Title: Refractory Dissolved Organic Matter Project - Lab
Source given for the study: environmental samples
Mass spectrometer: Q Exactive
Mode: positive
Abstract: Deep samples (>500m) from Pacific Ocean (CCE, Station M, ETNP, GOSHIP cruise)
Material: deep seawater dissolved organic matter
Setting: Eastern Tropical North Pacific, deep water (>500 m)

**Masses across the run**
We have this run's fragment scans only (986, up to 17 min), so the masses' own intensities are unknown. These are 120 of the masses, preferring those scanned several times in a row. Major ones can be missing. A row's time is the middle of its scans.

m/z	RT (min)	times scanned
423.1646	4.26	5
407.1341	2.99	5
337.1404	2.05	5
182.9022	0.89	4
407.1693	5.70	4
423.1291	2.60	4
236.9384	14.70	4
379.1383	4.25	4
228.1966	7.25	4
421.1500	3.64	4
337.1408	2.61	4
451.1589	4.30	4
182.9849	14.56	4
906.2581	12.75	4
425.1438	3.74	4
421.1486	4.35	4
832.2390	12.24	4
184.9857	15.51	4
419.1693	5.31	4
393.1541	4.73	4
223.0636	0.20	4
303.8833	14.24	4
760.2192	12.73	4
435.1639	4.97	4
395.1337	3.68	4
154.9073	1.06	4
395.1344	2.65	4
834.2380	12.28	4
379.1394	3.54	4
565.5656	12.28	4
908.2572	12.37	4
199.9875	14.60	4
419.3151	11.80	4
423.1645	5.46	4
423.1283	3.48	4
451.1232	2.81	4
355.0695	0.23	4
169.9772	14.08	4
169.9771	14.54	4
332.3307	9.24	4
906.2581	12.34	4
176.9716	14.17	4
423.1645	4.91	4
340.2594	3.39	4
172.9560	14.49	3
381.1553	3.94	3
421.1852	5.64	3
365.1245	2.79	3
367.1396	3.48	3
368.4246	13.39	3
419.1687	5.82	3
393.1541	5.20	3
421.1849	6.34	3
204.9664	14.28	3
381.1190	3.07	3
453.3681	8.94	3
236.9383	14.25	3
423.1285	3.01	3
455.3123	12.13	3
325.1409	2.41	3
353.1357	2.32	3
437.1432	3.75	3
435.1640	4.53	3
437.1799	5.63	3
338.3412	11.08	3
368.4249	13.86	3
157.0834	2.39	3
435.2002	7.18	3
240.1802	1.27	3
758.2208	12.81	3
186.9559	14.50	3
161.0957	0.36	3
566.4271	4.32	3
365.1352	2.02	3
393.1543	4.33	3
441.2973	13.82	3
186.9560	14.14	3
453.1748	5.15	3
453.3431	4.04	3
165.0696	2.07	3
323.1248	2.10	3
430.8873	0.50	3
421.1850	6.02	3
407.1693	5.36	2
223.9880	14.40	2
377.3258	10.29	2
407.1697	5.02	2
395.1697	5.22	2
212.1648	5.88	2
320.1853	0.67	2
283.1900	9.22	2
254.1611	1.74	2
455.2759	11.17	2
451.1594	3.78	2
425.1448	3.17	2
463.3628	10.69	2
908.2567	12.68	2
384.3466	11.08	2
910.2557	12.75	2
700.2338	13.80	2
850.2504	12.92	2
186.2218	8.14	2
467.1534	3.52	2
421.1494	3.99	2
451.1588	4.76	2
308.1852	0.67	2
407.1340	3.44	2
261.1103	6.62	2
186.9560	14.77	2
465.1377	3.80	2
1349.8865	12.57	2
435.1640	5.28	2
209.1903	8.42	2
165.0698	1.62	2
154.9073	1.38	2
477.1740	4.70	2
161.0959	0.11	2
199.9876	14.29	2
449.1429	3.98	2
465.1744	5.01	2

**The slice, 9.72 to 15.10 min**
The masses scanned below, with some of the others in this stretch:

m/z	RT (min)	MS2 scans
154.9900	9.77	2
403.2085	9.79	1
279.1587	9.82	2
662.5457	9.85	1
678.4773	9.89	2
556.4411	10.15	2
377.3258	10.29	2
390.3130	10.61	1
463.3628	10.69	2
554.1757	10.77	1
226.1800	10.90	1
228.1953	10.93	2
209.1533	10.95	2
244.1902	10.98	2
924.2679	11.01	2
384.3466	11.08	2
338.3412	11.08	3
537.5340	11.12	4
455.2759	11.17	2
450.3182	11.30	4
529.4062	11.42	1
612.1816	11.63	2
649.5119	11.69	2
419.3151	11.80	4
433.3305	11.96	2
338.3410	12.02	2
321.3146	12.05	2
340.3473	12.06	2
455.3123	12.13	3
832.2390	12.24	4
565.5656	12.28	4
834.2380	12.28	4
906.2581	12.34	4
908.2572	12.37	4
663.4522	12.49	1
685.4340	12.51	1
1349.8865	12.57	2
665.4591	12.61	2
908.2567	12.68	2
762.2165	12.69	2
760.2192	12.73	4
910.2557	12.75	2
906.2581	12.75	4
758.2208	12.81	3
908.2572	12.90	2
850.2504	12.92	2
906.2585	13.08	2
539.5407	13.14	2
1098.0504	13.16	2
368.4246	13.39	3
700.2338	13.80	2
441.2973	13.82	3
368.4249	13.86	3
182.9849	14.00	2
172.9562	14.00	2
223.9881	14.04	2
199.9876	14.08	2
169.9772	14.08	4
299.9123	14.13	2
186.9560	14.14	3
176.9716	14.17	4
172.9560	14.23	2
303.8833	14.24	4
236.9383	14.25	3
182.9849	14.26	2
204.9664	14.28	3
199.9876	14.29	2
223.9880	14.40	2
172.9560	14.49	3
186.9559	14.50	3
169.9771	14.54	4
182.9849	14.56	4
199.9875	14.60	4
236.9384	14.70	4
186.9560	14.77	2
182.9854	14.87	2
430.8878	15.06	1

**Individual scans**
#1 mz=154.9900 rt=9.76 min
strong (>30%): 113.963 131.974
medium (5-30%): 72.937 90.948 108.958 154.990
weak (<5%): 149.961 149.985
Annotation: Reads as inorganic or metal-containing ion.

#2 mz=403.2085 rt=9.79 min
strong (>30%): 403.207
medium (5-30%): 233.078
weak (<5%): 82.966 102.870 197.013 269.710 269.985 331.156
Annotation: Ion formula probably C21H32NaO6+.
Fragment ions:
m/z 403.207 C21H32NaO6+ (precursor)
m/z 233.078 C11H14NaO4+

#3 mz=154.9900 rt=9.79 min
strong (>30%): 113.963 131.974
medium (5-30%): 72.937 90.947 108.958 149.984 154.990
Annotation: Reads as inorganic or metal-containing ion.

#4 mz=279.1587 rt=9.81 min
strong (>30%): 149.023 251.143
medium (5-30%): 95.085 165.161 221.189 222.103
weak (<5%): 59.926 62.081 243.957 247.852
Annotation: The ion is C16H23O4+. This scan alone may not settle the call.

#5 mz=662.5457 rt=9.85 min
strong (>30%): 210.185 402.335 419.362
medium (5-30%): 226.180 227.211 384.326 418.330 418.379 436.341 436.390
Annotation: Formula candidates: C39H72N3O5+ 0.13.

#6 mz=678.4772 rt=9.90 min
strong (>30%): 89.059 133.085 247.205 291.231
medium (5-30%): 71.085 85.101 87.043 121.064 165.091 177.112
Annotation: The ion is C35H68NO11+.
Fragment ions:
m/z 291.231 C19H31O2+
m/z 247.205 C17H27O+
m/z 177.112 C8H17O4+
m/z 165.091 C10H13O2+
m/z 133.085 C6H13O3+
m/z 121.064 C8H9O+
m/z 89.059 C4H9O2+
m/z 87.043 C4H7O2+
m/z 85.101 C6H13+
m/z 71.085 C5H11+

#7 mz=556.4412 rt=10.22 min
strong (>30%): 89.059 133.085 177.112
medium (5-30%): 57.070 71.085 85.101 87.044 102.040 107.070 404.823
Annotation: [M+NH4]+ of C28H58O9; a weak lead is Octaethylene glycol monododecyl ether, CCCCCCCCCCCCOCCOCCOCCOCCOCCOCCOCCOCCO or something close to it. Likely class: Organooxygen compounds.
Fragment ions:
m/z 177.112 C8H17O4+
m/z 133.085 C6H13O3+
m/z 107.070 C4H11O3+
m/z 89.059 C4H9O2+
m/z 87.044 C4H7O2+
m/z 85.101 C6H13+
m/z 71.085 C5H11+
m/z 57.070 C4H9+

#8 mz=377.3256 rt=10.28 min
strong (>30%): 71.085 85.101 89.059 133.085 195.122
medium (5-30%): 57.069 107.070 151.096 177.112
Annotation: [M+H]+ of C21H44O5; a weak lead is 2-[2-[2-(2-tridecoxyethoxy)ethoxy]ethoxy]ethanol, CCCCCCCCCCCCCOCCOCCOCCOCCO or something close to it.
Fragment ions:
m/z 195.122 C8H19O5+
m/z 151.096 C6H15O4+
m/z 107.070 C4H11O3+
m/z 85.101 C6H13+
m/z 71.085 C5H11+
m/z 57.069 C4H9+

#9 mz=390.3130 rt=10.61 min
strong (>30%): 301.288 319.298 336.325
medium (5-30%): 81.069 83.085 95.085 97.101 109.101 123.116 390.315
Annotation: Fragments with one fitting formula: 123.116 C9H15+, 109.101 C8H13+, 97.101 C7H13+, 95.085 C7H11+, 83.085 C6H11+, 81.069 C6H9+.

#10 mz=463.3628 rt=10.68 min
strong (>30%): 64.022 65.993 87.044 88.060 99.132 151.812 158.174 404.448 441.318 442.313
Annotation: Ion formula probably C25H51O7+. This scan alone may not settle the call.

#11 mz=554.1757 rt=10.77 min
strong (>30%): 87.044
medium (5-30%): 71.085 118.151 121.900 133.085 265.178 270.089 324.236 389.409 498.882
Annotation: Fragments with one fitting formula: 133.085 C6H13O3+, 87.044 C4H7O2+, 71.085 C5H11+.

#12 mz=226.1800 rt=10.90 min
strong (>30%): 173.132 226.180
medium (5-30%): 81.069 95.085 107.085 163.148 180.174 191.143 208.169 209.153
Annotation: The ion is C13H24NO2+.
Fragment ions:
m/z 226.180 C13H24NO2+ (precursor)
m/z 209.153 C13H21O2+ (loss of NH3)
m/z 208.169 C13H22NO+ (loss of H2O)
m/z 191.143 C13H19O+ (loss of H2O + NH3)
m/z 180.174 C12H22N+ (loss of CH2O2)
m/z 173.132 C13H17+ (loss of 2 H2O + NH3)
m/z 163.148 C12H19+ (loss of CH5NO2)
m/z 107.085 C8H11+
m/z 95.085 C7H11+
m/z 81.069 C6H9+

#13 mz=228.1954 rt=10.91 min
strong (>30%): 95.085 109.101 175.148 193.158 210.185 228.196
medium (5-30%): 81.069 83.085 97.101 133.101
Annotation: The ion is C13H26NO2+. Likely class: Fatty Acyls.
Fragment ions:
m/z 228.196 C13H26NO2+ (precursor)
m/z 210.185 C13H24NO+ (loss of H2O)
m/z 193.158 C13H21O+ (loss of H2O + NH3)
m/z 175.148 C13H19+ (loss of 2 H2O + NH3)
m/z 133.101 C10H13+
m/z 109.101 C8H13+
m/z 97.101 C7H13+
m/z 95.085 C7H11+
m/z 83.085 C6H11+
m/z 81.069 C6H9+

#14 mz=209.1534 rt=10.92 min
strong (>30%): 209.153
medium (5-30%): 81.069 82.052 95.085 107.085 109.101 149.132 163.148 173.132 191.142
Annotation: The ion is C13H21O2+.
Fragment ions:
m/z 209.153 C13H21O2+ (precursor)
m/z 191.142 C13H19O+ (loss of H2O)
m/z 173.132 C13H17+ (loss of 2 H2O)
m/z 163.148 C12H19+ (loss of CH2O2)
m/z 149.132 C11H17+ (loss of C2H4O2)
m/z 109.101 C8H13+
m/z 107.085 C8H11+
m/z 95.085 C7H11+
m/z 81.069 C6H9+

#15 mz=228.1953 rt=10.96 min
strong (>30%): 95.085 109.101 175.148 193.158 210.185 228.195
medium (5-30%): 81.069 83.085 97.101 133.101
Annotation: The ion is C13H26NO2+. Likely class: Fatty Acyls.
Fragment ions:
m/z 228.195 C13H26NO2+ (precursor)
m/z 210.185 C13H24NO+ (loss of H2O)
m/z 193.158 C13H21O+ (loss of H2O + NH3)
m/z 175.148 C13H19+ (loss of 2 H2O + NH3)
m/z 133.101 C10H13+
m/z 109.101 C8H13+
m/z 97.101 C7H13+
m/z 95.085 C7H11+
m/z 83.085 C6H11+
m/z 81.069 C6H9+

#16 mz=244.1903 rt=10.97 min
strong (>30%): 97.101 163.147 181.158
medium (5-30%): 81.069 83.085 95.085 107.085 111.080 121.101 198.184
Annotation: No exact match. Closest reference: Brassylic acid, O=C(O)CCCCCCCCCCCC(=O)O ([M+H]+ 245.1747), shifted by -0.9840 (+HN -O). Likely C13H25NO3, observed as [M+H]+. Likely change: O replaced by NH (such as acid to amide). The scaffold is a hypothesis.
Fragment ions:
m/z 198.184 C12H24NO+ (loss of CH2O2)
m/z 181.158 C12H21O+ (loss of CH5NO2)
m/z 163.147 C12H19+
m/z 121.101 C9H13+
m/z 111.080 C7H11O+
m/z 107.085 C8H11+
m/z 97.101 C7H13+
m/z 95.085 C7H11+
m/z 83.085 C6H11+
m/z 81.069 C6H9+

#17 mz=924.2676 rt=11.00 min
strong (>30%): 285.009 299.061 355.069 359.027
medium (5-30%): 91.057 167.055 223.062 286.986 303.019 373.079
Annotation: Reads as siloxane background ion.

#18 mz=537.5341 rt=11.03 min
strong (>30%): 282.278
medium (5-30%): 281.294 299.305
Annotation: [M+H]+ of C34H68N2O2; probably N-[2-(hexadecanoylamino)ethyl]hexadecanamide, CCCCCCCCCCCCCCCC(=O)NCCNC(=O)CCCCCCCCCCCCCCC or a near isomer. Likely class: Fatty Acyls.
Fragment ions:
m/z 299.305 C18H39N2O+
m/z 282.278 C18H36NO+
m/z 281.294 C18H37N2+

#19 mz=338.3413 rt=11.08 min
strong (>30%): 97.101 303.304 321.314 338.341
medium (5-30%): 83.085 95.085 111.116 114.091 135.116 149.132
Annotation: The ion is C22H44NO+. Likely class: Fatty Acyls.
Fragment ions:
m/z 338.341 C22H44NO+ (precursor)
m/z 321.314 C22H41O+ (loss of NH3)
m/z 303.304 C22H39+ (loss of H2O + NH3)
m/z 149.132 C11H17+
m/z 135.116 C10H15+
m/z 114.091 C6H12NO+
m/z 111.116 C8H15+
m/z 97.101 C7H13+
m/z 95.085 C7H11+
m/z 83.085 C6H11+

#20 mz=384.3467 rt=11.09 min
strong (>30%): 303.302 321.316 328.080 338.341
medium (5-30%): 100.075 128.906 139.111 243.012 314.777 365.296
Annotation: The ion is C23H46NO3+.

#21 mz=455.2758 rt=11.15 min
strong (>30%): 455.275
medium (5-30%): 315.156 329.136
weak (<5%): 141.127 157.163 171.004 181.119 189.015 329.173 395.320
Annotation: Likely formula C26H40O5 ([M+Na]+, ion C26H40NaO5+). Likely class: Benzene and substituted derivatives.
Fragment ions:
m/z 455.275 C26H40NaO5+ (precursor)
m/z 329.173 C20H25O4+
m/z 315.156 C17H24NaO4+
m/z 189.015 C8H6NaO4+
m/z 181.119 C9H18NaO2+
m/z 141.127 C9H17O+

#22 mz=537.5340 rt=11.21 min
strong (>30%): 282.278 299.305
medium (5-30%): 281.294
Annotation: [M+H]+ of C34H68N2O2; probably N-[2-(hexadecanoylamino)ethyl]hexadecanamide, CCCCCCCCCCCCCCCC(=O)NCCNC(=O)CCCCCCCCCCCCCCC or a near isomer.
Fragment ions:
m/z 299.305 C18H39N2O+
m/z 282.278 C18H36NO+
m/z 281.294 C18H37N2+

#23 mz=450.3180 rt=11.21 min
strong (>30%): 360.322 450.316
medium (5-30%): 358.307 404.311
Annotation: Formula candidates: C24H45NNaO5+ 0.19.

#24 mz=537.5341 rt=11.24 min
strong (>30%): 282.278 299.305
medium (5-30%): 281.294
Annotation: [M+H]+ of C34H68N2O2; probably N-[2-(hexadecanoylamino)ethyl]hexadecanamide, CCCCCCCCCCCCCCCC(=O)NCCNC(=O)CCCCCCCCCCCCCCC or a near isomer. Likely class: Fatty Acyls.
Fragment ions:
m/z 299.305 C18H39N2O+
m/z 282.278 C18H36NO+
m/z 281.294 C18H37N2+

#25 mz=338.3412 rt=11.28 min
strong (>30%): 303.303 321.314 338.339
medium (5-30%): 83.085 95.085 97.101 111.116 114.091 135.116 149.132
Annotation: Likely formula C22H43NO ([M+H]+, ion C22H44NO+). Likely class: Fatty Acyls.
Fragment ions:
m/z 338.339 C22H44NO+ (precursor)
m/z 321.314 C22H41O+ (loss of NH3)
m/z 303.303 C22H39+ (loss of H2O + NH3)
m/z 149.132 C11H17+
m/z 135.116 C10H15+
m/z 114.091 C6H12NO+
m/z 111.116 C8H15+
m/z 97.101 C7H13+
m/z 95.085 C7H11+
m/z 83.085 C6H11+

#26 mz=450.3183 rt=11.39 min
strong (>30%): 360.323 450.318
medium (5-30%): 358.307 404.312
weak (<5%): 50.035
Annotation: Formula candidates: C24H45NNaO5+ 0.18.

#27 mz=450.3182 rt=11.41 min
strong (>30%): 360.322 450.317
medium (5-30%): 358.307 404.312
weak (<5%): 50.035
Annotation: Formula candidates: C24H45NNaO5+ 0.16.

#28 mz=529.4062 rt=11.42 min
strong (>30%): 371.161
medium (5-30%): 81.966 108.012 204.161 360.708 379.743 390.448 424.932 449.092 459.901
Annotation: Ion formula probably C28H58NaO7+. Another ion of the same compound would help confirm this.

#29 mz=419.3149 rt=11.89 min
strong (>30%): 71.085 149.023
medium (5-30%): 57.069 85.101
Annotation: Ion C26H43O4+; neutral C26H42O4, RDBE 6; structure open.
Fragment ions:
m/z 149.023 C8H5O3+
m/z 85.101 C6H13+
m/z 71.085 C5H11+
m/z 57.069 C4H9+

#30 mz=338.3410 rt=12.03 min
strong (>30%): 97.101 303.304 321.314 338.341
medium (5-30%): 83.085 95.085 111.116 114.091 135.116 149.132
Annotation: Likely formula C22H43NO ([M+H]+, ion C22H44NO+). Likely class: Fatty Acyls.
Fragment ions:
m/z 338.341 C22H44NO+ (precursor)
m/z 321.314 C22H41O+ (loss of NH3)
m/z 303.304 C22H39+ (loss of H2O + NH3)
m/z 149.132 C11H17+
m/z 135.116 C10H15+
m/z 114.091 C6H12NO+
m/z 111.116 C8H15+
m/z 97.101 C7H13+
m/z 95.085 C7H11+
m/z 83.085 C6H11+

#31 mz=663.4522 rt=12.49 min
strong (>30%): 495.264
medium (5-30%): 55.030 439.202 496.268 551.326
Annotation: Likely Tris(2,4-di-tert-butylphenyl)phosphate, CC(C)(C)c1ccc(OP(=O)(Oc2ccc(C(C)(C)C)cc2C(C)(C)C)Oc2ccc(C(C)(C)C)cc2C(C)(C)C)c(C(C)(C)C)c1 (C42H63O4P, [M+H]+). Likely class: Organic phosphoric acids and derivatives.
Structure candidates for C42H63O4P [M+H]+, most likely first:
Tris(2,4-di-tert-butylphenyl)phosphate, CC(C)(C)c1ccc(OP(=O)(Oc2ccc(C(C)(C)C)cc2C(C)(C)C)Oc2ccc(C(C)(C)C)cc2C(C)(C)C)c(C(C)(C)C)c1, p=0.83
none of these, p=0.17
Fragment ions:
m/z 551.326 C34H48O4P+
m/z 495.264 C30H40O4P+
m/z 439.202 C26H32O4P+

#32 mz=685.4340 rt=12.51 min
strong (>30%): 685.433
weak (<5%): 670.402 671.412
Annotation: Elutes with scan 31, and together they fit one molecule, C42H63O4P, as [M+H]+ there and [M+Na]+ here. The ion is then C42H63NaO4P+.

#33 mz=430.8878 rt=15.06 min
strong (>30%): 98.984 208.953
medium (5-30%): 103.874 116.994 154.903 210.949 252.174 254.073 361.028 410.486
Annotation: Reads as inorganic or metal-containing ion.

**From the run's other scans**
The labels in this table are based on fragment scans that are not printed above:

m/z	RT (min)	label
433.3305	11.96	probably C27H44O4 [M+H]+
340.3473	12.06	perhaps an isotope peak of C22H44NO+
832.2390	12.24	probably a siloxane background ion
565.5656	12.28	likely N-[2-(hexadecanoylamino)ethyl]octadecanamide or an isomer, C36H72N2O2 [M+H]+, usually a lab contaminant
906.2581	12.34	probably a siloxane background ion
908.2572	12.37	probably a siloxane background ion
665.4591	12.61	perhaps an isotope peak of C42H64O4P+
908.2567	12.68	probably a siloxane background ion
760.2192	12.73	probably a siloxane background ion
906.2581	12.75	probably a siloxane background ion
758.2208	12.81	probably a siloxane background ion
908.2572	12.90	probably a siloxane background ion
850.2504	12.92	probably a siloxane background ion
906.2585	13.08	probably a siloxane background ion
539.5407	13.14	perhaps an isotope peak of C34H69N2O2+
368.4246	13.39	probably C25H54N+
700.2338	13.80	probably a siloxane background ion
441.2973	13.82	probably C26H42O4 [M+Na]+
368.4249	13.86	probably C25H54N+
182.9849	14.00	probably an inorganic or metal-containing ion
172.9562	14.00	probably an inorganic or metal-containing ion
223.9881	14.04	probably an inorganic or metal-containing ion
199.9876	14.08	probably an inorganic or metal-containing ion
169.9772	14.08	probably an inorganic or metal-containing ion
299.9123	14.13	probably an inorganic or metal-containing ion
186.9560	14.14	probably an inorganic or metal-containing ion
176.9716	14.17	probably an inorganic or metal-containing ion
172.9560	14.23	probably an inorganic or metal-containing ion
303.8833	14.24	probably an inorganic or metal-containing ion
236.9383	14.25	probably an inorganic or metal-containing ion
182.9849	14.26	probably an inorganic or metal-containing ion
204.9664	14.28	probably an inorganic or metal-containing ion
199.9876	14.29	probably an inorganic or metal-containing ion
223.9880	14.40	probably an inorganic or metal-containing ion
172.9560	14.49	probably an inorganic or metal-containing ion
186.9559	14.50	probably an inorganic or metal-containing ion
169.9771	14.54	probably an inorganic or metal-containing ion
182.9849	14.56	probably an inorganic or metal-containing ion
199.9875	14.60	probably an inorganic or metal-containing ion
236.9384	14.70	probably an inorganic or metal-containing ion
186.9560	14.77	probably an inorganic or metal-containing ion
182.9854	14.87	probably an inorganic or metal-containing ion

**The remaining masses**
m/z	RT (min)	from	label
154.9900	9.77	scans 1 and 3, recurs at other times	probably an inorganic or metal-containing ion (perhaps background, or a peak's tail)
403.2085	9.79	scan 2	tentatively C21H32NaO6+
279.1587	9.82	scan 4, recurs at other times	probably C16H23O4+ (perhaps background, or a peak's tail)
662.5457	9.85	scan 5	not assigned
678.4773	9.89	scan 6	C35H68NO11+, in a PEG-type series, so probably a contaminant
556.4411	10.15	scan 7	tentatively Octaethylene glycol monododecyl ether or an isomer, C28H58O9 [M+NH4]+, usually a lab contaminant
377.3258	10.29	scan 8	tentatively 2-[2-[2-(2-tridecoxyethoxy)ethoxy]ethoxy]ethanol or an isomer, C21H44O5 [M+H]+, usually a lab contaminant
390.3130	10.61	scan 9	not assigned
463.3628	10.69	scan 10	tentatively C25H51O7+
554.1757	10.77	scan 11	not assigned
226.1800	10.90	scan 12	C13H24NO2+
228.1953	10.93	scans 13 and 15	C13H26NO2+
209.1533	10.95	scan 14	C13H21O2+
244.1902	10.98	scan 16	probably C13H25NO3 [M+H]+
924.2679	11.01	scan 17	probably a siloxane background ion
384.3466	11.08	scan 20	probably C23H46NO3+
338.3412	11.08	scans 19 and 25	probably C22H43NO [M+H]+
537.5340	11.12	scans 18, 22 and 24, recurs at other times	likely N-[2-(hexadecanoylamino)ethyl]hexadecanamide or an isomer, C34H68N2O2 [M+H]+, usually a lab contaminant (perhaps background, or a peak's tail)
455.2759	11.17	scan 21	probably C26H40O5 [M+Na]+
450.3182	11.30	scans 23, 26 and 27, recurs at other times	not assigned (perhaps background, or a peak's tail)
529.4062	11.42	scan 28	tentatively C28H58NaO7+
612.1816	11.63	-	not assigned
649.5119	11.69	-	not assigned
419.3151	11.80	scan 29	C26H43O4+
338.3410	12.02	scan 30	probably C22H43NO [M+H]+
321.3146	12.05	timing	probably [M+H-NH3]+ of the molecule that gives 338.3410 (C22H43NO)
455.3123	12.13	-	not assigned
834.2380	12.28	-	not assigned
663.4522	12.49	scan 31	likely Tris(2,4-di-tert-butylphenyl)phosphate, C42H63O4P [M+H]+, usually a lab contaminant
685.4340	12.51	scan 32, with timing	probably [M+Na]+ of the molecule that gives 663.4522 (likely Tris(2,4-di-tert-butylphenyl)phosphate), usually a lab contaminant
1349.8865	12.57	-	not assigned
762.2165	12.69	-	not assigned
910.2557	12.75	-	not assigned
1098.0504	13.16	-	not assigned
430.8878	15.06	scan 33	probably an inorganic or metal-containing ion

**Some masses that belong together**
- At 12.02 min, 2 masses probably come from one molecule, C22H43NO: 338.3410 [M+H]+ and 321.3146 [M+H-NH3]+.
- At 12.49 min, 2 masses probably come from one molecule, likely Tris(2,4-di-tert-butylphenyl)phosphate (C42H63O4P), usually a lab contaminant: 663.4522 [M+H]+ and 685.4340 [M+Na]+.